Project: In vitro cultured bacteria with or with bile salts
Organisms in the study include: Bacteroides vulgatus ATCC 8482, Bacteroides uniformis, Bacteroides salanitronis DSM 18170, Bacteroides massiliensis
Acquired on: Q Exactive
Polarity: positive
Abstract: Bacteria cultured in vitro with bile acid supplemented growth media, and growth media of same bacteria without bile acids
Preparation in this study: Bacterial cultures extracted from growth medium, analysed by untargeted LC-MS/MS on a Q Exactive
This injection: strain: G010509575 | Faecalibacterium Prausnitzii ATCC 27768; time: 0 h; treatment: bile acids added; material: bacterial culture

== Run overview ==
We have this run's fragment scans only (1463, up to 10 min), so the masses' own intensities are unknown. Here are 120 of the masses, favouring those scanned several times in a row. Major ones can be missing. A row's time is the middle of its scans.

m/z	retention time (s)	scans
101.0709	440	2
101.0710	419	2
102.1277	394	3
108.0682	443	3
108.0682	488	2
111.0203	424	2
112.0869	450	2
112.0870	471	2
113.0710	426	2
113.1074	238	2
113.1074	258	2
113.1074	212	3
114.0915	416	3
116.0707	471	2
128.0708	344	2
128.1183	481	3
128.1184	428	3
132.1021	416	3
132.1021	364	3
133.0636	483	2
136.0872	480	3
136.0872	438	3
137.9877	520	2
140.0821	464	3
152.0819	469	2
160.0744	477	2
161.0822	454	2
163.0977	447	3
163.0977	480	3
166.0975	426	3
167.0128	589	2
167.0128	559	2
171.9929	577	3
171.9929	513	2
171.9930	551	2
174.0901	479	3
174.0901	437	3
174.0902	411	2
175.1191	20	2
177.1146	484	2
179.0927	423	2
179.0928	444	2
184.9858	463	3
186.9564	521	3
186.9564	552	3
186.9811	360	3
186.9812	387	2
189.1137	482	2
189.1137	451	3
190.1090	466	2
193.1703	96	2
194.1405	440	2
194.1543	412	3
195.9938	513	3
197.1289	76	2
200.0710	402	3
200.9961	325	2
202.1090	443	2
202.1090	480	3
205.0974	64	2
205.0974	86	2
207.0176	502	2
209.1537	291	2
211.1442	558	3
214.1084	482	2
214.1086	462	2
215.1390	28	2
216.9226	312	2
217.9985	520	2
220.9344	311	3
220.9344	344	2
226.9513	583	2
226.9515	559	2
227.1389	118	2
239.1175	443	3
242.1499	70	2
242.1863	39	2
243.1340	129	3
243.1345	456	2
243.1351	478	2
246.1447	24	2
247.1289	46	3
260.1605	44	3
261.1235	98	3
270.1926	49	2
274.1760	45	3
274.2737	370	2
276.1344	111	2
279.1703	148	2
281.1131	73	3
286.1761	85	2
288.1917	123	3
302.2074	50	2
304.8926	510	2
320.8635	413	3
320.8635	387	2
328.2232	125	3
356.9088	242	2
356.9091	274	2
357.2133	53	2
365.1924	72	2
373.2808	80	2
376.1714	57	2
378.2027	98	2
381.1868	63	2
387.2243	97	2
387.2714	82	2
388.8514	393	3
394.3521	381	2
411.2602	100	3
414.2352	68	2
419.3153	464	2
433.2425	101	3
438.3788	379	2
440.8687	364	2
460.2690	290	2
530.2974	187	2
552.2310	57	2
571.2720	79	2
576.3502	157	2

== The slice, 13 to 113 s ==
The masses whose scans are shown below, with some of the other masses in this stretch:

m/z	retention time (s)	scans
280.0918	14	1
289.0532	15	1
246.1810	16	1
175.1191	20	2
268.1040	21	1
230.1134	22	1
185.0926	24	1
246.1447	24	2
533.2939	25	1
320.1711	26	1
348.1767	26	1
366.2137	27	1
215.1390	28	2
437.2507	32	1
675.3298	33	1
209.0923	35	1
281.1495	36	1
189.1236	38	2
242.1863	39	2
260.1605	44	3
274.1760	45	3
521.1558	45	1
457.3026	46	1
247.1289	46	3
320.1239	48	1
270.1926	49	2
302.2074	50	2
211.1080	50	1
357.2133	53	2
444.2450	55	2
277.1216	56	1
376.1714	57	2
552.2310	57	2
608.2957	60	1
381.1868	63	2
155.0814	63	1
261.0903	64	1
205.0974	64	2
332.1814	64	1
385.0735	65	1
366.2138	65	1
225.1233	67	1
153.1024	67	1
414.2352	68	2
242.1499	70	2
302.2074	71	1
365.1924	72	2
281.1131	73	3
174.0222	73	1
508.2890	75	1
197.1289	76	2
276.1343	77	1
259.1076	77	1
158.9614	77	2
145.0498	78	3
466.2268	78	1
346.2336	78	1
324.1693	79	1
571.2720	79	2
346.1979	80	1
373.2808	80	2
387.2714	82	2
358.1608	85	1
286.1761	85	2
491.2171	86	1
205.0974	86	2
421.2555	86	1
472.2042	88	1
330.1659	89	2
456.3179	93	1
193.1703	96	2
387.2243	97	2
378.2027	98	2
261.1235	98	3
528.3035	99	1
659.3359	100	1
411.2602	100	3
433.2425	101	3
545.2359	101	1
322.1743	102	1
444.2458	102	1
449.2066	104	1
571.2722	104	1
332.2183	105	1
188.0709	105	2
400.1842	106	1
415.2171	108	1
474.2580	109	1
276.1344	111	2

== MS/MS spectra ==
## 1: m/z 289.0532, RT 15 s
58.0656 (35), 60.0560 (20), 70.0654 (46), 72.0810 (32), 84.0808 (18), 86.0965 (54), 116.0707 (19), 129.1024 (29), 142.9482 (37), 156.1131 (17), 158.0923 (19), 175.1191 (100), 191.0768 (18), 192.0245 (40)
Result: Losses from the precursor: H3PO4 to 191.0768. Small ions: 86.0965 C5H12N+, 84.0808 C5H10N+, 72.0810 C4H10N+, 70.0654 C4H8N+, 58.0656 C3H8N+.

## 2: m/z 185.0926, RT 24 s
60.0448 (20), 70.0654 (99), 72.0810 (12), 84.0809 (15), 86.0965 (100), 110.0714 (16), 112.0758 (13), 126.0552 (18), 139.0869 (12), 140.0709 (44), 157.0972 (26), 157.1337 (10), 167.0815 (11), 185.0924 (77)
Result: Ion formula C8H13N2O3+; adduct and structure open. Estimated probability 0.98.
Assigned peaks:
  m/z 185.0924 precursor
  m/z 167.0815 C8H11N2O2+ (loss of H2O)
  m/z 157.0972 C7H13N2O2+ (loss of CO)
  m/z 140.0709 C7H10NO2+ (loss of CH3NO)
  m/z 139.0869 C7H11N2O+ (loss of CH2O2)
  m/z 126.0552 C6H8NO2+ (loss of C2H5NO)
  m/z 112.0758 C6H10NO+ (loss of C2H3NO2)
  m/z 86.0965 C5H12N+ (loss of C3HNO3)
  m/z 84.0809 C5H10N+
  m/z 72.0810 C4H10N+
  m/z 70.0654 C4H8N+
  m/z 60.0448 C2H6NO+
Chance of each structure for C8H12N2O3 [M+H]+:
  O=C1NC(CO)C(=O)N2CCCC12 0.33
  not listed 0.67

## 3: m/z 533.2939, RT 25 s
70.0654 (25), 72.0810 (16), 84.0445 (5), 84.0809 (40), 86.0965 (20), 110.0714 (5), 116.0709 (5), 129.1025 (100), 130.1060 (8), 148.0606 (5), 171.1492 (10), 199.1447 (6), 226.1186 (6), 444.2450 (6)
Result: Small ions: 171.1492 C9H19N2O+, 129.1025 C6H13N2O+, 116.0709 C5H10NO2+, 110.0714 C5H8N3+, 86.0965 C5H12N+, 84.0809 C5H10N+, 72.0810 C4H10N+, 70.0654 C4H8N+.

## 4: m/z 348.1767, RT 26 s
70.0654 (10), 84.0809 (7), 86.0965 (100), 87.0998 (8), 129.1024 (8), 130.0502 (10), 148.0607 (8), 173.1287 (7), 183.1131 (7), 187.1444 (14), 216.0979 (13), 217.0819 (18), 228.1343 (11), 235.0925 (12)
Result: [M+H]+ of C14H25N3O7; a weak lead is Ile-Asp-Thr, CCC(C)C(N)C(=O)NC(CC(=O)O)C(=O)NC(C(=O)O)C(C)O or something close to it. Estimated probability 0.51. Class: Polypeptides.
Assigned peaks:
  m/z 235.0925 C8H15N2O6+
  m/z 228.1343 C10H18N3O3+
  m/z 217.0819 C8H13N2O5+
  m/z 216.0979 C8H14N3O4+
  m/z 187.1444 C9H19N2O2+
  m/z 183.1131 C9H15N2O2+
  m/z 173.1287 C8H17N2O2+
  m/z 148.0607 C5H10NO4+
  m/z 130.0502 C5H8NO3+
  m/z 129.1024 C6H13N2O+
  m/z 86.0965 C5H12N+
  m/z 84.0809 C5H10N+
  m/z 70.0654 C4H8N+
Chance of each structure for C14H25N3O7 [M+H]+:
  Ile-Asp-Thr, CCC(C)C(N)C(=O)NC(CC(=O)O)C(=O)NC(C(=O)O)C(C)O 0.35
  Leu-Asp-Thr, CC(C)CC(N)C(=O)NC(CC(=O)O)C(=O)NC(C(=O)O)C(C)O 0.05
  not listed 0.60

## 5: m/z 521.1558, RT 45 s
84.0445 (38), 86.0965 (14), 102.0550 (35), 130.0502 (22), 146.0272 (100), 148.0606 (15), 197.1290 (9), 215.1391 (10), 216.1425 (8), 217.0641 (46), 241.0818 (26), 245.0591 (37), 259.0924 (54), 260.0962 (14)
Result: Small ions: 148.0606 C5H10NO4+, 130.0502 C5H8NO3+, 102.0550 C4H8NO2+, 86.0965 C5H12N+, 84.0445 C4H6NO+. Tentative formulas, best first: C22H30N2NaO9S+, score 0.09.

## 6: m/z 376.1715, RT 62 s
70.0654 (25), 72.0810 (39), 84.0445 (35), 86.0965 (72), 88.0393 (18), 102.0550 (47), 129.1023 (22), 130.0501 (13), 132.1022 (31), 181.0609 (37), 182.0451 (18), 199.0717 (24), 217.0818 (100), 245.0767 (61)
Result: C15H26N3O8+; most likely C15H25N3O8 as [M+H]+. No structure assigned. Estimated probability 0.97. Class: Polypeptides.
Assigned peaks:
  m/z 245.0767 C9H13N2O6+
  m/z 217.0818 C8H13N2O5+
  m/z 199.0717 C8H11N2O4+
  m/z 182.0451 C8H8NO4+
  m/z 181.0609 C8H9N2O3+
  m/z 132.1022 C6H14NO2+
  m/z 130.0501 C5H8NO3+
  m/z 129.1023 C6H13N2O+
  m/z 102.0550 C4H8NO2+
  m/z 88.0393 C3H6NO2+
  m/z 86.0965 C5H12N+
  m/z 84.0445 C4H6NO+
  m/z 72.0810 C4H10N+
  m/z 70.0654 C4H8N+
Chance of each structure for C15H25N3O8 [M+H]+:
  Asp-Glu-Leu, CC(C)CC(NC(=O)C(CCC(=O)O)NC(=O)C(N)CC(=O)O)C(=O)O 0.10
  Asp-Glu-Ile, CCC(C)C(NC(=O)C(CCC(=O)O)NC(=O)C(N)CC(=O)O)C(=O)O 0.07
  Glu-Asp-Ile, CCC(C)C(NC(=O)C(CC(=O)O)NC(=O)C(N)CCC(=O)O)C(=O)O 0.04
  not listed 0.79

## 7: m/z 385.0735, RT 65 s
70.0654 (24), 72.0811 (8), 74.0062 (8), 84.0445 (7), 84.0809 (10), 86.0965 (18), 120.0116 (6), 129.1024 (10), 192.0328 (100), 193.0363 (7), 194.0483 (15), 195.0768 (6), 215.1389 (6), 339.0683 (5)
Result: C12H21N2O8S2+; most likely C12H20N2O8S2 as [M+H]+. No structure assigned. Estimated probability 0.90. Class: Carboxylic acids and derivatives.
Assigned peaks:
  m/z 339.0683 C11H19N2O6S2+ (loss of CH2O2)
  m/z 215.1389 C10H19N2O3+
  m/z 195.0768 C9H11N2O3+
  m/z 194.0483 C6H12NO4S+
  m/z 192.0328 C6H10NO4S+
  m/z 129.1024 C6H13N2O+
  m/z 120.0116 C3H6NO2S+
  m/z 86.0965 C5H12N+
  m/z 84.0809 C5H10N+
  m/z 84.0445 C4H6NO+
  m/z 74.0062 C2H4NS+
  m/z 72.0811 C4H10N+
  m/z 70.0654 C4H8N+
Chance of each structure for C12H20N2O8S2 [M+H]+:
  CC(O)C(=O)NC(CSSCC(NC(=O)C(C)O)C(=O)O)C(=O)O (in silico) 0.15
  not listed 0.85

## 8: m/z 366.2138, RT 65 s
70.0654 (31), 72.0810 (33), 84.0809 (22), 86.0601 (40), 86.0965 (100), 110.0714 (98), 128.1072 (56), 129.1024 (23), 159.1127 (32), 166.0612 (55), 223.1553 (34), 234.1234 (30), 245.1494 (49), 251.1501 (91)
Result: C17H28N5O4+; most likely C17H27N5O4 as [M+H]+. No structure assigned. Estimated probability 0.95.
Assigned peaks:
  m/z 251.1501 C12H19N4O2+
  m/z 245.1494 C11H21N2O4+
  m/z 234.1234 C12H16N3O2+
  m/z 223.1553 C11H19N4O+
  m/z 166.0612 C7H8N3O2+
  m/z 159.1127 C7H15N2O2+
  m/z 129.1024 C6H13N2O+
  m/z 128.1072 C7H14NO+
  m/z 110.0714 C5H8N3+
  m/z 86.0965 C5H12N+
  m/z 86.0601 C4H8NO+
  m/z 84.0809 C5H10N+
  m/z 72.0810 C4H10N+
  m/z 70.0654 C4H8N+
Chance of each structure for C17H27N5O4 [M+H]+:
  CC(C)CC(N)C(=O)NC(Cc1cnc[nH]1)C(=O)N1CCCC1C(=O)O 0.13
  CCC(C)C(N)C(=O)NC(Cc1cnc[nH]1)C(=O)N1CCCC1C(=O)O 0.09
  not listed 0.78

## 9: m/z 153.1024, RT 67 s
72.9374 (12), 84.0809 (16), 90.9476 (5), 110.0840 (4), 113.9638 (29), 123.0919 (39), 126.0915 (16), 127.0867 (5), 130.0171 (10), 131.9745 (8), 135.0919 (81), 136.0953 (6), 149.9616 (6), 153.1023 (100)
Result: Ion formula C8H13N2O+; adduct and structure open. Estimated probability 0.93.
Assigned peaks:
  m/z 153.1023 precursor
  m/z 135.0919 C8H11N2+ (loss of H2O)
  m/z 127.0867 C6H11N2O+ (loss of C2H2)
  m/z 126.0915 C7H12NO+ (loss of HCN)
  m/z 123.0919 C7H11N2+ (loss of CH2O)
  m/z 84.0809 C5H10N+ (loss of C3H3NO)

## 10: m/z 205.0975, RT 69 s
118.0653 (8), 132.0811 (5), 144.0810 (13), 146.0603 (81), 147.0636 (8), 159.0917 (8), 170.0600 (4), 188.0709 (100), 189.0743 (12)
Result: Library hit: Tryptophan; C11H12N2O2; [M+H]+; NC(Cc1c[nH]c2ccccc12)C(=O)O. Could also be O=C(O)CNCc1c[nH]c2ccccc12. Class: Organoheterocyclic compounds / Indoles and derivatives.
Assigned peaks:
  m/z 188.0709 C11H10NO2+ (loss of NH3)
  m/z 170.0600 C11H8NO+ (loss of H2O + NH3)
  m/z 159.0917 C10H11N2+ (loss of CH2O2)
  m/z 146.0603 C9H8NO+ (loss of C2H5NO)
  m/z 144.0810 C10H10N+ (loss of CH3NO2)
  m/z 132.0811 C9H10N+ (loss of C2H3NO2)
  m/z 118.0653 C8H8N+ (loss of C3H5NO2)

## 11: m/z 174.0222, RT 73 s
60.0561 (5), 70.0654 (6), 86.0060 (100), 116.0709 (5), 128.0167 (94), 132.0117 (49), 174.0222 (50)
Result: C6H8NO3S+; most likely C6H7NO3S as [M+H]+. No structure assigned. Estimated probability 0.77.
Assigned peaks:
  m/z 174.0222 precursor
  m/z 132.0117 C4H6NO2S+ (loss of C2H2O)
  m/z 128.0167 C5H6NOS+ (loss of CH2O2)
  m/z 86.0060 C3H4NS+ (loss of C3H4O3)
  m/z 70.0654 C4H8N+
Chance of each structure for C6H7NO3S [M+H]+:
  CC(=O)C1=NC(C(=O)O)CS1 (in silico) 0.21
  7-oxo-4-thia-1-azabicyclo[3.2.0]heptane-2-carboxylic acid, O=C(O)C1CSC2CC(=O)N21 0.07
  not listed 0.72

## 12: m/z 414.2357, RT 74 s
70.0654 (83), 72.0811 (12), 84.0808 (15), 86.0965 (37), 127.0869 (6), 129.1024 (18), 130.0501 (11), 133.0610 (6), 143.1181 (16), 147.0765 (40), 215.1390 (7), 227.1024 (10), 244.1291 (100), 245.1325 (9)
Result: C18H32N5O6+; most likely C18H31N5O6 as [M+H]+. No structure assigned. Estimated probability 0.96. Class: Polypeptides.
Assigned peaks:
  m/z 244.1291 C10H18N3O4+
  m/z 227.1024 C10H15N2O4+
  m/z 215.1390 C10H19N2O3+
  m/z 147.0765 C5H11N2O3+
  m/z 143.1181 C7H15N2O+
  m/z 133.0610 C4H9N2O3+
  m/z 130.0501 C5H8NO3+
  m/z 129.1024 C6H13N2O+
  m/z 127.0869 C6H11N2O+
  m/z 86.0965 C5H12N+
  m/z 84.0808 C5H10N+
  m/z 72.0811 C4H10N+
  m/z 70.0654 C4H8N+
Chance of each structure for C18H31N5O6 [M+H]+:
  CC(C)CC(NC(=O)CN)C(=O)N1CCCC1C(=O)NC(CCC(N)=O)C(=O)O (in silico) 0.06
  CCC(C)C(NC(=O)CN)C(=O)N1CCCC1C(=O)NC(CCC(N)=O)C(=O)O (in silico) 0.05
  not listed 0.89

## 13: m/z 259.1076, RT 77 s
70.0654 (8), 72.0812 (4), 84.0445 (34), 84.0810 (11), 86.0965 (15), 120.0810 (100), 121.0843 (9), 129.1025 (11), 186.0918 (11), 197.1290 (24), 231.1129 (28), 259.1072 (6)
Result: Ion formula C14H15N2O3+; adduct and structure open. Estimated probability 0.99. Class: Carboxylic acids and derivatives.
Assigned peaks:
  m/z 259.1072 precursor
  m/z 231.1129 C13H15N2O2+ (loss of CO)
  m/z 186.0918 C12H12NO+ (loss of C2H3NO2)
  m/z 120.0810 C8H10N+
  m/z 84.0810 C5H10N+
  m/z 84.0445 C4H6NO+
  m/z 72.0812 C4H10N+
  m/z 70.0654 C4H8N+
Chance of each structure for C14H16N2O4 [M+H-H2O]+:
  3-(5-benzyl-3,6-dioxopiperazin-2-yl)propanoic acid, O=C(O)CCC1NC(=O)C(Cc2ccccc2)NC1=O 0.41
  not listed 0.59

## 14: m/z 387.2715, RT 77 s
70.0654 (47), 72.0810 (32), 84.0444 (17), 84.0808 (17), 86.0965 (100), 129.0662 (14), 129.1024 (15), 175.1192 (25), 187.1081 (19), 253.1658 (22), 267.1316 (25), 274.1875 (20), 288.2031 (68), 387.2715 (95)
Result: C17H35N6O4+; most likely C17H34N6O4 as [M+H]+. No structure assigned. Estimated probability 0.96. Class: Polypeptides.
Assigned peaks:
  m/z 387.2715 precursor
  m/z 288.2031 C12H26N5O3+ (loss of C5H9NO)
  m/z 274.1875 C11H24N5O3+
  m/z 253.1658 C12H21N4O2+
  m/z 187.1081 C8H15N2O3+
  m/z 175.1192 C6H15N4O2+
  m/z 129.1024 C6H13N2O+
  m/z 129.0662 C5H9N2O2+
  m/z 86.0965 C5H12N+
  m/z 84.0808 C5H10N+
  m/z 84.0444 C4H6NO+
  m/z 72.0810 C4H10N+
  m/z 70.0654 C4H8N+

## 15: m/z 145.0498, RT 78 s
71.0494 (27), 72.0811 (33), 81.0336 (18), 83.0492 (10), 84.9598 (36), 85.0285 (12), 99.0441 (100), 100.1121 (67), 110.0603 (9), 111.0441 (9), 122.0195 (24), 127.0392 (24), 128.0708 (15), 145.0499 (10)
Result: Ion formula C6H9O4+; adduct and structure open. Estimated probability 0.93.
Assigned peaks:
  m/z 145.0499 precursor
  m/z 127.0392 C6H7O3+ (loss of H2O)
  m/z 99.0441 C5H7O2+ (loss of CH2O2)
  m/z 85.0285 C4H5O2+ (loss of C2H4O2)
  m/z 83.0492 C5H7O+ (loss of CH2O3)
  m/z 81.0336 C5H5O+ (loss of CH2O2 + H2O)
  m/z 71.0494 C4H7O+ (loss of C2H2O3)

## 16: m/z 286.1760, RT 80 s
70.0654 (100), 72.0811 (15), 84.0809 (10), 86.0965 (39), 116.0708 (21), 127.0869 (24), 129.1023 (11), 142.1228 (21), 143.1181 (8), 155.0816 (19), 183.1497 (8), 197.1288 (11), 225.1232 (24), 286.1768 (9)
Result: C13H24N3O4+; most likely C13H23N3O4 as [M+H]+. No structure assigned. Estimated probability 1.00.
Assigned peaks:
  m/z 286.1768 precursor
  m/z 225.1232 C11H17N2O3+ (loss of C2H7NO)
  m/z 197.1288 C10H17N2O2+ (loss of C3H7NO2)
  m/z 183.1497 C10H19N2O+
  m/z 155.0816 C7H11N2O2+
  m/z 143.1181 C7H15N2O+
  m/z 142.1228 C8H16NO+
  m/z 129.1023 C6H13N2O+
  m/z 127.0869 C6H11N2O+
  m/z 116.0708 C5H10NO2+
  m/z 86.0965 C5H12N+
  m/z 84.0809 C5H10N+
  m/z 72.0811 C4H10N+
  m/z 70.0654 C4H8N+

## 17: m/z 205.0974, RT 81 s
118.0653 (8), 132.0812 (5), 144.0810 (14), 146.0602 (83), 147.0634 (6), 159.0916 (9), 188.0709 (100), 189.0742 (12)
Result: C11H12N2O2, seen as [M+H]+. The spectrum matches Tryptophan, c1cccc2[nH]cc(CC(N)C(=O)O)c12 (MSI level 2). Alternative with the same formula: O=C(O)CNCc1c[nH]c2ccccc12. (Indoles and derivatives).
Assigned peaks:
  m/z 188.0709 C11H10NO2+ (loss of NH3)
  m/z 159.0916 C10H11N2+ (loss of CH2O2)
  m/z 146.0602 C9H8NO+ (loss of C2H5NO)
  m/z 144.0810 C10H10N+ (loss of CH3NO2)
  m/z 132.0812 C9H10N+ (loss of C2H3NO2)
  m/z 118.0653 C8H8N+ (loss of C3H5NO2)

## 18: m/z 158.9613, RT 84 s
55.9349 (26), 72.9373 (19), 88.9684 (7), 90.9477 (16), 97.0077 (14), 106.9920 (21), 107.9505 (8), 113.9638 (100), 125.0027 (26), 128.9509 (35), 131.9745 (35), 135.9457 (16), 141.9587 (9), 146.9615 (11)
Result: Reads as salt cluster ion. Estimated probability 0.80.

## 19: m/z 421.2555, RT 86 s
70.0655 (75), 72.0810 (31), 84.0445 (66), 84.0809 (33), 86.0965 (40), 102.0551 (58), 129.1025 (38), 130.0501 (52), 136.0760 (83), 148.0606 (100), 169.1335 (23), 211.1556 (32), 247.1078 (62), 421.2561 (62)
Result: [M+H]+ of C20H32N6O4; a weak lead is Arg-Val-Phe, CC(C)C(NC(=O)C(N)CCCN=C(N)N)C(=O)NC(Cc1ccccc1)C(=O)O or something close to it. Estimated probability 0.51.
Assigned peaks:
  m/z 421.2561 precursor
  m/z 247.1078 C13H15N2O3+
  m/z 211.1556 C10H19N4O+
  m/z 169.1335 C9H17N2O+
  m/z 148.0606 C5H10NO4+
  m/z 136.0760 C8H10NO+
  m/z 130.0501 C5H8NO3+
  m/z 129.1025 C6H13N2O+
  m/z 102.0551 C4H8NO2+
  m/z 86.0965 C5H12N+
  m/z 84.0809 C5H10N+
  m/z 84.0445 C4H6NO+
  m/z 72.0810 C4H10N+
  m/z 70.0655 C4H8N+
Chance of each structure for C20H32N6O4 [M+H]+:
  Arg-Val-Phe, CC(C)C(NC(=O)C(N)CCCN=C(N)N)C(=O)NC(Cc1ccccc1)C(=O)O 0.42
  not listed 0.58

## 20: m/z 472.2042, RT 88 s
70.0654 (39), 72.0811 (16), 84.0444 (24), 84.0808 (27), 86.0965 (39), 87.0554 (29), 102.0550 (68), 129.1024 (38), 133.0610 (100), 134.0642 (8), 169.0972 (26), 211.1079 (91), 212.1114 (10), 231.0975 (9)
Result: C19H30N5O9+; most likely C19H29N5O9 as [M+H]+. No structure assigned. Estimated probability 0.91. Class: Carboxylic acids and derivatives.
Assigned peaks:
  m/z 231.0975 C9H15N2O5+
  m/z 211.1079 C10H15N2O3+
  m/z 169.0972 C8H13N2O2+
  m/z 133.0610 C4H9N2O3+
  m/z 129.1024 C6H13N2O+
  m/z 102.0550 C4H8NO2+
  m/z 87.0554 C3H7N2O+
  m/z 86.0965 C5H12N+
  m/z 84.0808 C5H10N+
  m/z 84.0444 C4H6NO+
  m/z 72.0811 C4H10N+
  m/z 70.0654 C4H8N+

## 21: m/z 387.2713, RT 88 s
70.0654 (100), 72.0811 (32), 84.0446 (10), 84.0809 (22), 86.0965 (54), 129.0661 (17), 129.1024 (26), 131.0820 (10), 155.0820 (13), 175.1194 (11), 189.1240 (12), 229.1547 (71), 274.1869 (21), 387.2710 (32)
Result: Tentative composition C17H35N6O4+. Estimated probability 0.64.
Assigned peaks:
  m/z 387.2710 precursor
  m/z 274.1869 C11H24N5O3+
  m/z 229.1547 C11H21N2O3+
  m/z 189.1240 C8H17N2O3+
  m/z 175.1194 C6H15N4O2+
  m/z 155.0820 C7H11N2O2+
  m/z 131.0820 C5H11N2O2+
  m/z 129.1024 C6H13N2O+
  m/z 129.0661 C5H9N2O2+
  m/z 86.0965 C5H12N+
  m/z 84.0809 C5H10N+
  m/z 84.0446 C4H6NO+
  m/z 72.0811 C4H10N+
  m/z 70.0654 C4H8N+

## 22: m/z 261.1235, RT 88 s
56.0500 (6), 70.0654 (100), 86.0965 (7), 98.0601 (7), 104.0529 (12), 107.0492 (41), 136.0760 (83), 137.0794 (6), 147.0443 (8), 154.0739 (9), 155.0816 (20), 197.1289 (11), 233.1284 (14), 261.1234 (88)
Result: Neutral formula C14H16N2O3 ([M+H]+); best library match cyclo(tyrosyl-prolyl), SMILES O=C1C(Cc2ccc(O)cc2)N=C(O)C2CCCN12. Compound class: Organic acids and derivatives / Carboxylic acids and derivatives.
Assigned peaks:
  m/z 261.1234 precursor
  m/z 233.1284 C13H17N2O2+ (loss of CO)
  m/z 155.0816 C7H11N2O2+ (piece *C1N=C(O)C2CCCN2C1=O)
  m/z 147.0443 C9H7O2+
  m/z 136.0760 C8H10NO+ tyrosine immonium
  m/z 107.0492 C7H7O+ hydroxybenzyl
  m/z 98.0601 C5H8NO+
  m/z 70.0654 C4H8N+ pyrrolinium (proline/pyrrolidine immonium)

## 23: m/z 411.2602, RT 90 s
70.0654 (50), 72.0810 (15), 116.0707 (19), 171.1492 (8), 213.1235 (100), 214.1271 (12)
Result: Likely CC(C)C(N)C(=O)NC(C(=O)N1CCCC1C(=O)N1CCCC1C(=O)O)C(C)C or a close isomer (C20H34N4O5, [M+H]+). Estimated probability 0.76. Class: Polypeptides.
Assigned peaks:
  m/z 213.1235 C10H17N2O3+
  m/z 171.1492 C9H19N2O+
  m/z 116.0707 C5H10NO2+
  m/z 72.0810 C4H10N+
  m/z 70.0654 C4H8N+

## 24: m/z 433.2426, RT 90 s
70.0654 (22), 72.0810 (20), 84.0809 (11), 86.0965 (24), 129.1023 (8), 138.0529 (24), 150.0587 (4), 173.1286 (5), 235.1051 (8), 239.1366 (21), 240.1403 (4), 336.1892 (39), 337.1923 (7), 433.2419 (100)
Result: Appears at about the same time as scan 23, and together they fit one molecule, C20H34N4O5, as [M+H]+ there and [M+Na]+ here. That would make the ion C20H34N4NaO5+.
Assigned peaks:
  m/z 433.2419 precursor
  m/z 336.1892 C15H27N3NaO4+ (loss of C5H7NO)
  m/z 239.1366 C10H20N2NaO3+
  m/z 235.1051 C10H16N2NaO3+
  m/z 173.1286 C8H17N2O2+
  m/z 138.0529 C5H9NNaO2+
  m/z 129.1023 C6H13N2O+
  m/z 86.0965 C5H12N+
  m/z 84.0809 C5H10N+
  m/z 72.0810 C4H10N+
  m/z 70.0654 C4H8N+
Chance of each structure for C20H34N4O5 [M+Na]+:
  CC(C)C(N)C(=O)NC(C(=O)N1CCCC1C(=O)N1CCCC1C(=O)O)C(C)C 0.34
  not listed 0.66

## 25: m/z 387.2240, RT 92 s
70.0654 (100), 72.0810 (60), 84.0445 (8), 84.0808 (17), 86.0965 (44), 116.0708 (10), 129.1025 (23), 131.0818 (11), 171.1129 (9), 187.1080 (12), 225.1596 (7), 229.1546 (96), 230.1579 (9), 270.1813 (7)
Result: C17H31N4O6+; most likely C17H30N4O6 as [M+H]+. No structure assigned. Estimated probability 0.96. Class: Polypeptides.
Assigned peaks:
  m/z 270.1813 C13H24N3O3+
  m/z 229.1546 C11H21N2O3+
  m/z 225.1596 C12H21N2O2+
  m/z 187.1080 C8H15N2O3+
  m/z 171.1129 C8H15N2O2+
  m/z 131.0818 C5H11N2O2+
  m/z 129.1025 C6H13N2O+
  m/z 116.0708 C5H10NO2+
  m/z 86.0965 C5H12N+
  m/z 84.0808 C5H10N+
  m/z 84.0445 C4H6NO+
  m/z 72.0810 C4H10N+
  m/z 70.0654 C4H8N+

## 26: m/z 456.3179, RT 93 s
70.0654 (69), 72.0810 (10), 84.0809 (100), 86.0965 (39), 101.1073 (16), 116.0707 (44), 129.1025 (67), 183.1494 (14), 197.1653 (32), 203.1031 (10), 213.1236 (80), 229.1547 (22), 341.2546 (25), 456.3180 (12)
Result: C22H42N5O5+; most likely C22H41N5O5 as [M+H]+. No structure assigned. Estimated probability 0.99.
Assigned peaks:
  m/z 456.3180 precursor
  m/z 341.2546 C17H33N4O3+
  m/z 229.1547 C11H21N2O3+
  m/z 213.1236 C10H17N2O3+
  m/z 203.1031 C8H15N2O4+
  m/z 197.1653 C11H21N2O+
  m/z 183.1494 C10H19N2O+
  m/z 129.1025 C6H13N2O+
  m/z 116.0707 C5H10NO2+
  m/z 101.1073 C5H13N2+
  m/z 86.0965 C5H12N+
  m/z 84.0809 C5H10N+
  m/z 72.0810 C4H10N+
  m/z 70.0654 C4H8N+

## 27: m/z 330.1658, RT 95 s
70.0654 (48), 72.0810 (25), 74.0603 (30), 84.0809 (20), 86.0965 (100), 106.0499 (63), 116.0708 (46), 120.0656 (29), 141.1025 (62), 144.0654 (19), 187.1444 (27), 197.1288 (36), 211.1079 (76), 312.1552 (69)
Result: C14H24N3O6+; most likely C14H23N3O6 as [M+H]+. No structure assigned. Estimated probability 0.81.
Assigned peaks:
  m/z 312.1552 C14H22N3O5+ (loss of H2O)
  m/z 211.1079 C10H15N2O3+
  m/z 197.1288 C10H17N2O2+
  m/z 187.1444 C9H19N2O2+
  m/z 144.0654 C6H10NO3+
  m/z 141.1025 C7H13N2O+
  m/z 120.0656 C4H10NO3+
  m/z 116.0708 C5H10NO2+
  m/z 106.0499 C3H8NO3+
  m/z 86.0965 C5H12N+
  m/z 84.0809 C5H10N+
  m/z 74.0603 C3H8NO+
  m/z 72.0810 C4H10N+
  m/z 70.0654 C4H8N+

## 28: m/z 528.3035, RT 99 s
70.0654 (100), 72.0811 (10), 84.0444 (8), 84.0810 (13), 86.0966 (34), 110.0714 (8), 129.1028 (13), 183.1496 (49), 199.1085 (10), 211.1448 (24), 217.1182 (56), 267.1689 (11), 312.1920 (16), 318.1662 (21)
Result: C24H42N5O8+; most likely C24H41N5O8 as [M+H]+. No structure assigned. Estimated probability 0.95. Class: Polypeptides.
Assigned peaks:
  m/z 318.1662 C13H24N3O6+
  m/z 312.1920 C15H26N3O4+
  m/z 217.1182 C9H17N2O4+
  m/z 211.1448 C11H19N2O2+
  m/z 199.1085 C9H15N2O3+
  m/z 183.1496 C10H19N2O+
  m/z 129.1028 C6H13N2O+
  m/z 110.0714 C5H8N3+
  m/z 86.0966 C5H12N+
  m/z 84.0810 C5H10N+
  m/z 84.0444 C4H6NO+
  m/z 72.0811 C4H10N+
  m/z 70.0654 C4H8N+

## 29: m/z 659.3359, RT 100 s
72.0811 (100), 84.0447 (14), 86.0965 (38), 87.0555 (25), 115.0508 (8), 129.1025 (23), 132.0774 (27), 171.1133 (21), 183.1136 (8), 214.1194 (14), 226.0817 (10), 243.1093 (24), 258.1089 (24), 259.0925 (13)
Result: Ion formula C27H47N8O11+; adduct and structure open. Estimated probability 0.99. Class: Polypeptides.
Assigned peaks:
  m/z 259.0925 C10H15N2O6+
  m/z 258.1089 C10H16N3O5+
  m/z 243.1093 C9H15N4O4+
  m/z 226.0817 C9H12N3O4+
  m/z 214.1194 C9H16N3O3+
  m/z 183.1136 C9H15N2O2+
  m/z 171.1133 C8H15N2O2+
  m/z 132.0774 C4H10N3O2+
  m/z 129.1025 C6H13N2O+
  m/z 115.0508 C4H7N2O2+
  m/z 87.0555 C3H7N2O+
  m/z 86.0965 C5H12N+
  m/z 84.0447 C4H6NO+
  m/z 72.0811 C4H10N+

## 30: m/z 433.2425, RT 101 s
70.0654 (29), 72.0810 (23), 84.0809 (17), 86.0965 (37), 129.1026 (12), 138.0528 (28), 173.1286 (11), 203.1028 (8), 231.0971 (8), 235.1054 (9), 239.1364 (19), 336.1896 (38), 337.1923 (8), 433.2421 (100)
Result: Comes out with scan 23, and together they fit one molecule, C20H34N4O5, as [M+H]+ there and [M+Na]+ here. The ion is then C20H34N4NaO5+.
Assigned peaks:
  m/z 433.2421 precursor
  m/z 336.1896 C15H27N3NaO4+ (loss of C5H7NO)
  m/z 239.1364 C10H20N2NaO3+
  m/z 235.1054 C10H16N2NaO3+
  m/z 231.0971 C9H15N2O5+
  m/z 203.1028 C8H15N2O4+
  m/z 173.1286 C8H17N2O2+
  m/z 138.0528 C5H9NNaO2+
  m/z 129.1026 C6H13N2O+
  m/z 86.0965 C5H12N+
  m/z 84.0809 C5H10N+
  m/z 72.0810 C4H10N+
  m/z 70.0654 C4H8N+
Chance of each structure for C20H34N4O5 [M+Na]+:
  CC(C)C(N)C(=O)NC(C(=O)N1CCCC1C(=O)N1CCCC1C(=O)O)C(C)C 0.34
  not listed 0.66

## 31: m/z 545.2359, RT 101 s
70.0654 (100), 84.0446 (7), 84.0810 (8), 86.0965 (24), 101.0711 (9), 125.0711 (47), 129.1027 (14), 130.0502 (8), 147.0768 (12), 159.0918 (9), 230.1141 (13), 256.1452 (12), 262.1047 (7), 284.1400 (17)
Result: C25H33N6O8+; most likely C25H32N6O8 as [M+H]+. No structure assigned. Estimated probability 0.96. Class: Polypeptides.
Assigned peaks:
  m/z 284.1400 C16H18N3O2+
  m/z 256.1452 C15H18N3O+
  m/z 230.1141 C9H16N3O4+
  m/z 159.0918 C10H11N2+
  m/z 147.0768 C5H11N2O3+
  m/z 130.0502 C5H8NO3+
  m/z 129.1027 C6H13N2O+
  m/z 125.0711 C6H9N2O+
  m/z 101.0711 C4H9N2O+
  m/z 86.0965 C5H12N+
  m/z 84.0810 C5H10N+
  m/z 84.0446 C4H6NO+
  m/z 70.0654 C4H8N+
Chance of each structure for C25H32N6O8 [M+H]+:
  NC(=O)CCC(NC(=O)C(CC(=O)O)NC(=O)C(Cc1c[nH]c2ccccc12)NC(=O)C1CCCN1)C(=O)O (in silico) 0.22
  not listed 0.78

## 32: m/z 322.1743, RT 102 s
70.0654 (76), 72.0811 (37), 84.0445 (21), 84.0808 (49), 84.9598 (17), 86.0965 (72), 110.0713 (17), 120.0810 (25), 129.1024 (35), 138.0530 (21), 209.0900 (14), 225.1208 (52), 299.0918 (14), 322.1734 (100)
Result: C14H25N3NaO4+; most likely C14H25N3O4 as [M+Na]+. No structure assigned. Estimated probability 0.90.
Assigned peaks:
  m/z 322.1734 precursor
  m/z 225.1208 C9H18N2NaO3+ (loss of C5H7NO)
  m/z 209.0900 C8H14N2NaO3+
  m/z 138.0530 C5H9NNaO2+
  m/z 129.1024 C6H13N2O+
  m/z 120.0810 C8H10N+
  m/z 110.0713 C5H8N3+
  m/z 86.0965 C5H12N+
  m/z 84.0808 C5H10N+
  m/z 84.0445 C4H6NO+
  m/z 72.0811 C4H10N+
  m/z 70.0654 C4H8N+
Chance of each structure for C14H25N3O4 [M+Na]+:
  Leu-Ala-Pro, CC(C)CC(N)C(=O)NC(C)C(=O)N1CCCC1C(=O)O 0.16
  Ile-Ala-Pro, CCC(C)C(N)C(=O)NC(C)C(=O)N1CCCC1C(=O)O 0.15
  not listed 0.69

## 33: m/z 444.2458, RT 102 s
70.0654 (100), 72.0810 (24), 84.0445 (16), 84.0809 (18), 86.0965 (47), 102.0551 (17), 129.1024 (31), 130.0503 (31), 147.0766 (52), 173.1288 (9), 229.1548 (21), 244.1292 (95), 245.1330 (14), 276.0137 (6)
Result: C19H34N5O7+; most likely C19H33N5O7 as [M+H]+. No structure assigned. Estimated probability 0.97.
Assigned peaks:
  m/z 244.1292 C10H18N3O4+
  m/z 229.1548 C11H21N2O3+
  m/z 173.1288 C8H17N2O2+
  m/z 147.0766 C5H11N2O3+
  m/z 130.0503 C5H8NO3+
  m/z 129.1024 C6H13N2O+
  m/z 102.0551 C4H8NO2+
  m/z 86.0965 C5H12N+
  m/z 84.0809 C5H10N+
  m/z 84.0445 C4H6NO+
  m/z 72.0810 C4H10N+
  m/z 70.0654 C4H8N+

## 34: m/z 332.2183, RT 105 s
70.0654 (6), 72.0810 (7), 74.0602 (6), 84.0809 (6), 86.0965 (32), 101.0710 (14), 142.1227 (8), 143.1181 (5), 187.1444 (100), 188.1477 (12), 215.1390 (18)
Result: C15H30N3O5+; most likely C15H29N3O5 as [M+H]+. No structure assigned. Estimated probability 0.99. Class: Carboxylic acids and derivatives.
Assigned peaks:
  m/z 215.1390 C10H19N2O3+
  m/z 187.1444 C9H19N2O2+
  m/z 143.1181 C7H15N2O+
  m/z 142.1227 C8H16NO+
  m/z 101.0710 C4H9N2O+
  m/z 86.0965 C5H12N+
  m/z 84.0809 C5H10N+
  m/z 74.0602 C3H8NO+
  m/z 72.0810 C4H10N+
  m/z 70.0654 C4H8N+
Chance of each structure for C15H29N3O5 [M+H]+:
  Thr-Leu-Val, CC(C)CC(NC(=O)C(N)C(C)O)C(=O)NC(C(=O)O)C(C)C 0.16
  Thr-Ile-Val, CCC(C)C(NC(=O)C(N)C(C)O)C(=O)NC(C(=O)O)C(C)C 0.11
  not listed 0.73

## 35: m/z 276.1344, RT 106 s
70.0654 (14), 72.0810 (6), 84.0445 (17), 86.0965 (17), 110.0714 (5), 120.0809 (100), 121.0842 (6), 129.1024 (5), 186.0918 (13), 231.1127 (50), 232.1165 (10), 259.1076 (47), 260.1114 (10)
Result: Ion formula C14H18N3O3+; adduct and structure open. Estimated probability 1.00. Class: Carboxylic acids and derivatives.
Assigned peaks:
  m/z 259.1076 C14H15N2O3+ (loss of NH3)
  m/z 231.1127 C13H15N2O2+ (loss of CH3NO)
  m/z 186.0918 C12H12NO+ (loss of C2H6N2O2)
  m/z 129.1024 C6H13N2O+
  m/z 120.0809 C8H10N+
  m/z 110.0714 C5H8N3+
  m/z 86.0965 C5H12N+
  m/z 84.0445 C4H6NO+
  m/z 72.0810 C4H10N+
  m/z 70.0654 C4H8N+

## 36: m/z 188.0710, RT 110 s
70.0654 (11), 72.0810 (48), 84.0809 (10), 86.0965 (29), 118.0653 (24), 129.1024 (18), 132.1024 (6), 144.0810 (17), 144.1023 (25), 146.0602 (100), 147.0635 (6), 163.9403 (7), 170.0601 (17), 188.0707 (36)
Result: Ion formula C11H10NO2+; adduct and structure open. Estimated probability 0.96.
Assigned peaks:
  m/z 188.0707 precursor
  m/z 170.0601 C11H8NO+ (loss of H2O)
  m/z 146.0602 C9H8NO+ (loss of C2H2O)
  m/z 144.0810 C10H10N+ (loss of CO2)
  m/z 118.0653 C8H8N+ (loss of C3H2O2)

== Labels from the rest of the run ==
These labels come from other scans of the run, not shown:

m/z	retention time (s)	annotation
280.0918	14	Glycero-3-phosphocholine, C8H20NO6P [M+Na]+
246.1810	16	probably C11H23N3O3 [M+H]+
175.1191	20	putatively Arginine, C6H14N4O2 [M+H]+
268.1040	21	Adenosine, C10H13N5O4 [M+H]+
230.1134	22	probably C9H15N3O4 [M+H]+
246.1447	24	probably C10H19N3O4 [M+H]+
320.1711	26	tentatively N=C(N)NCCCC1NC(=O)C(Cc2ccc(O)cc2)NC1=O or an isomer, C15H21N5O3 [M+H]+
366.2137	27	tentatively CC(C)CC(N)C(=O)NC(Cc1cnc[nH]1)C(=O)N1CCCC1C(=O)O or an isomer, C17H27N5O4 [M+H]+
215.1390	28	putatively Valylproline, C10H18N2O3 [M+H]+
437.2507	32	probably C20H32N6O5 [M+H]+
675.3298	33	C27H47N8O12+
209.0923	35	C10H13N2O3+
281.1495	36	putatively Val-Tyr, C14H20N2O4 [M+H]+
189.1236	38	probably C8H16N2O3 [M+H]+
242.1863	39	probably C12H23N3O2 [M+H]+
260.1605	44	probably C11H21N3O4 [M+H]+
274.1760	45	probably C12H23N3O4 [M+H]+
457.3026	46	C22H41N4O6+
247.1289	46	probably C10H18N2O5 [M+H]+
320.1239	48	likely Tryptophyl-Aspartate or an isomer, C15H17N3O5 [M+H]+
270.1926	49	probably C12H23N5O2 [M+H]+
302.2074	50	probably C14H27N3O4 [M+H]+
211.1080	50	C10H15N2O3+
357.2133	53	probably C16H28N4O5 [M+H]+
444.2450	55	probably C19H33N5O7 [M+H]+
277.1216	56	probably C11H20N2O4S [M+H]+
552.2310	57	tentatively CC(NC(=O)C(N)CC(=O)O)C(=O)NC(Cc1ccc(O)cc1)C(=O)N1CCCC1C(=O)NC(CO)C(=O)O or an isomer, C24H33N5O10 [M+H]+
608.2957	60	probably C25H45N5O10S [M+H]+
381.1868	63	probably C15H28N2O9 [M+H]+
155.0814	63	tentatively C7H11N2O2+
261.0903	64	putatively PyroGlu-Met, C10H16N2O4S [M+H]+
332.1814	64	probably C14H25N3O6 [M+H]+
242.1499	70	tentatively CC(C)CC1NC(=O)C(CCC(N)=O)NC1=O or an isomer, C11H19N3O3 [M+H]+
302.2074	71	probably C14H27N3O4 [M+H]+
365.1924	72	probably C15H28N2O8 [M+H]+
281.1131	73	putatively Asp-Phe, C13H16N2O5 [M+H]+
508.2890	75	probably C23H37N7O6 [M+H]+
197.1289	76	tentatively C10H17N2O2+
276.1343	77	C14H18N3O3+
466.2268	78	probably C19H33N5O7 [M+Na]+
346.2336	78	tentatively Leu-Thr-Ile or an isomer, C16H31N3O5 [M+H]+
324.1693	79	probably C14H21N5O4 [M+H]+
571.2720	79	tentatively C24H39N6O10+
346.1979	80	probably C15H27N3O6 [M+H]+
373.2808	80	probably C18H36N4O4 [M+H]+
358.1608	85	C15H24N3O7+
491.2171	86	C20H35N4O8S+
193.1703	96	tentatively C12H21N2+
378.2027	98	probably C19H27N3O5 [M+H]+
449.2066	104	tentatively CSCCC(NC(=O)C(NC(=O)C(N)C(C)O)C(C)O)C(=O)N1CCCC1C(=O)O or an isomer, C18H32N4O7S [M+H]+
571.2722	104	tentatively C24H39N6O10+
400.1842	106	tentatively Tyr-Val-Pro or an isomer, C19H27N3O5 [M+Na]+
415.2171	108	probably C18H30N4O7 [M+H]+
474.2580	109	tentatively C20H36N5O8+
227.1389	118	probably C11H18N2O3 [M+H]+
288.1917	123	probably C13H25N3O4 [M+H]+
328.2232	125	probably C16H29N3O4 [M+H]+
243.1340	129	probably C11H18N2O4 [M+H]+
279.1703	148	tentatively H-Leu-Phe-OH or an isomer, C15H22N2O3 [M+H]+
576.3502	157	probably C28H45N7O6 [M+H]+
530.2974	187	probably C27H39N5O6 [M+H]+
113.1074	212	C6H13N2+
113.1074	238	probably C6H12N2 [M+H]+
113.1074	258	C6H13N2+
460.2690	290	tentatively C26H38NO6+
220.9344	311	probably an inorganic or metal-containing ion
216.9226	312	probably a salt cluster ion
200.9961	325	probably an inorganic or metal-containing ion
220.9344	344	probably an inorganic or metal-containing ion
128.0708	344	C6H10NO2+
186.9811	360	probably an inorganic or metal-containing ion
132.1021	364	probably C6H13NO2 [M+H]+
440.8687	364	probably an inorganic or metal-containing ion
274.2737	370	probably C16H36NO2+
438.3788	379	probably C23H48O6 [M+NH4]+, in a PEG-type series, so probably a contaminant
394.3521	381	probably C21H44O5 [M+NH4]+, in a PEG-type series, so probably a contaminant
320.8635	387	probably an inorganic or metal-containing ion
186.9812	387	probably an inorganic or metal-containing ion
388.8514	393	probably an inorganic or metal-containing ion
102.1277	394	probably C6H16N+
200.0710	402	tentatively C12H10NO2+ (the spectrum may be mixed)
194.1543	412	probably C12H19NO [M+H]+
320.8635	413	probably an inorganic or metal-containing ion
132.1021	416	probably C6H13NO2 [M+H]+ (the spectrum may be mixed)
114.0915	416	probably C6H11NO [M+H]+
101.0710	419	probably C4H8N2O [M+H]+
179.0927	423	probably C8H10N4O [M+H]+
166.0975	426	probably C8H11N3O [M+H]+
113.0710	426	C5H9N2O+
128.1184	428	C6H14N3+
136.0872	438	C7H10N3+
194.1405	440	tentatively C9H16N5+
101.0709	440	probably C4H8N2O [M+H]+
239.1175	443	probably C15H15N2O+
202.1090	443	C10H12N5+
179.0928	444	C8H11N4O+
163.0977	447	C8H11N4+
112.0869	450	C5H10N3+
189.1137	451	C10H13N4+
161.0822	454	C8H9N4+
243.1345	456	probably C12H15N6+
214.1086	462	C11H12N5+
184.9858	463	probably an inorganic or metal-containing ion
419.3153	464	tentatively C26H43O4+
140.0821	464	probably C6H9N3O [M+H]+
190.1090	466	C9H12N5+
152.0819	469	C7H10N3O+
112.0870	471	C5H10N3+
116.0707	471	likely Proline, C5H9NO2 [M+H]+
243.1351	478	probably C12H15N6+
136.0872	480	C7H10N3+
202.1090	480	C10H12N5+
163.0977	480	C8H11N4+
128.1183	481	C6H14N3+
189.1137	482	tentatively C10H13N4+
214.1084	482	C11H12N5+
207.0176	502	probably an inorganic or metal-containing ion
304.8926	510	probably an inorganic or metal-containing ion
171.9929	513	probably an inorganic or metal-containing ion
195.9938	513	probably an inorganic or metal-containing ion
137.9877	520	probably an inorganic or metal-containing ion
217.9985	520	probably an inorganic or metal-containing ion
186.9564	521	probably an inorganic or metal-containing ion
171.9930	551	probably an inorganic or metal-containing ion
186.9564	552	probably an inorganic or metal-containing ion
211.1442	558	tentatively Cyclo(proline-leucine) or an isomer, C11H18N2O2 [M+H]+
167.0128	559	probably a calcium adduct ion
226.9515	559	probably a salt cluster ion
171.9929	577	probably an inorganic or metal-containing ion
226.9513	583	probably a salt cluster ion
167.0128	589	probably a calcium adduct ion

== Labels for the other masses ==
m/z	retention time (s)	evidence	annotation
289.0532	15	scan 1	unassigned
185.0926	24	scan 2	C8H13N2O3+
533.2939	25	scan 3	unassigned
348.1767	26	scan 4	tentatively Ile-Asp-Thr or an isomer, C14H25N3O7 [M+H]+
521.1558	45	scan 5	unassigned
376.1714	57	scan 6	probably C15H25N3O8 [M+H]+
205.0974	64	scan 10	putatively Tryptophan or an isomer, C11H12N2O2 [M+H]+
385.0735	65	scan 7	probably C12H20N2O8S2 [M+H]+
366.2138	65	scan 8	probably C17H27N5O4 [M+H]+
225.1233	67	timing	probably [M+H-NH3]+ of the molecule that gives 242.1499 (tentatively CC(C)CC1NC(=O)C(CCC(N)=O)NC1=O or an isomer)
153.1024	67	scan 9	C8H13N2O+
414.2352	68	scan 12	probably C18H31N5O6 [M+H]+
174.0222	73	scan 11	probably C6H7NO3S [M+H]+
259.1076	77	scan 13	C14H15N2O3+
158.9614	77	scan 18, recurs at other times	probably a salt cluster ion (perhaps background, or a peak's tail)
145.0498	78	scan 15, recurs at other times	C6H9O4+ (perhaps background, or a peak's tail)
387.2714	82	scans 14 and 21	probably C17H34N6O4 [M+H]+
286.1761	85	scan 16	probably C13H23N3O4 [M+H]+
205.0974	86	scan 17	putatively Tryptophan or an isomer, C11H12N2O2 [M+H]+
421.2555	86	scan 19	tentatively Arg-Val-Phe or an isomer, C20H32N6O4 [M+H]+
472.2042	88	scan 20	probably C19H29N5O9 [M+H]+
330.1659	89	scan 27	probably C14H23N3O6 [M+H]+
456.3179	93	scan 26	probably C22H41N5O5 [M+H]+
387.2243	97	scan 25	probably C17H30N4O6 [M+H]+
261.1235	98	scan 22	putatively cyclo(tyrosyl-prolyl), C14H16N2O3 [M+H]+
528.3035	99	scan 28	probably C24H41N5O8 [M+H]+
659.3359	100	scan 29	C27H47N8O11+
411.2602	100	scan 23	likely CC(C)C(N)C(=O)NC(C(=O)N1CCCC1C(=O)N1CCCC1C(=O)O)C(C)C or an isomer, C20H34N4O5 [M+H]+
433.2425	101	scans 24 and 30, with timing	probably [M+Na]+ of the molecule that gives 411.2602 (C20H34N4O5)
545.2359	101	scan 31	probably C25H32N6O8 [M+H]+
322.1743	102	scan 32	probably C14H25N3O4 [M+Na]+
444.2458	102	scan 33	probably C19H33N5O7 [M+H]+
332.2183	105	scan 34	probably C15H29N3O5 [M+H]+
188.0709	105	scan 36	C11H10NO2+
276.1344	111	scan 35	C14H18N3O3+
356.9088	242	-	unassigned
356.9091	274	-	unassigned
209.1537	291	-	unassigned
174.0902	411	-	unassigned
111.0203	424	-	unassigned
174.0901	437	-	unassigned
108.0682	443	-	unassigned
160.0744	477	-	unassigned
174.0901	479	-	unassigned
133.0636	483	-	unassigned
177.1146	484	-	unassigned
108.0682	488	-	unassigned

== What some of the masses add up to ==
- At 70 s, 2 masses probably come from one molecule, tentatively CC(C)CC1NC(=O)C(CCC(N)=O)NC1=O or an isomer (C11H19N3O3): 242.1499 [M+H]+ and 225.1233 [M+H-NH3]+.
- At 100 s, 2 masses probably come from one molecule, likely CC(C)C(N)C(=O)NC(C(=O)N1CCCC1C(=O)N1CCCC1C(=O)O)C(C)C or an isomer (C20H34N4O5): 411.2602 [M+H]+ and 433.2425 [M+Na]+.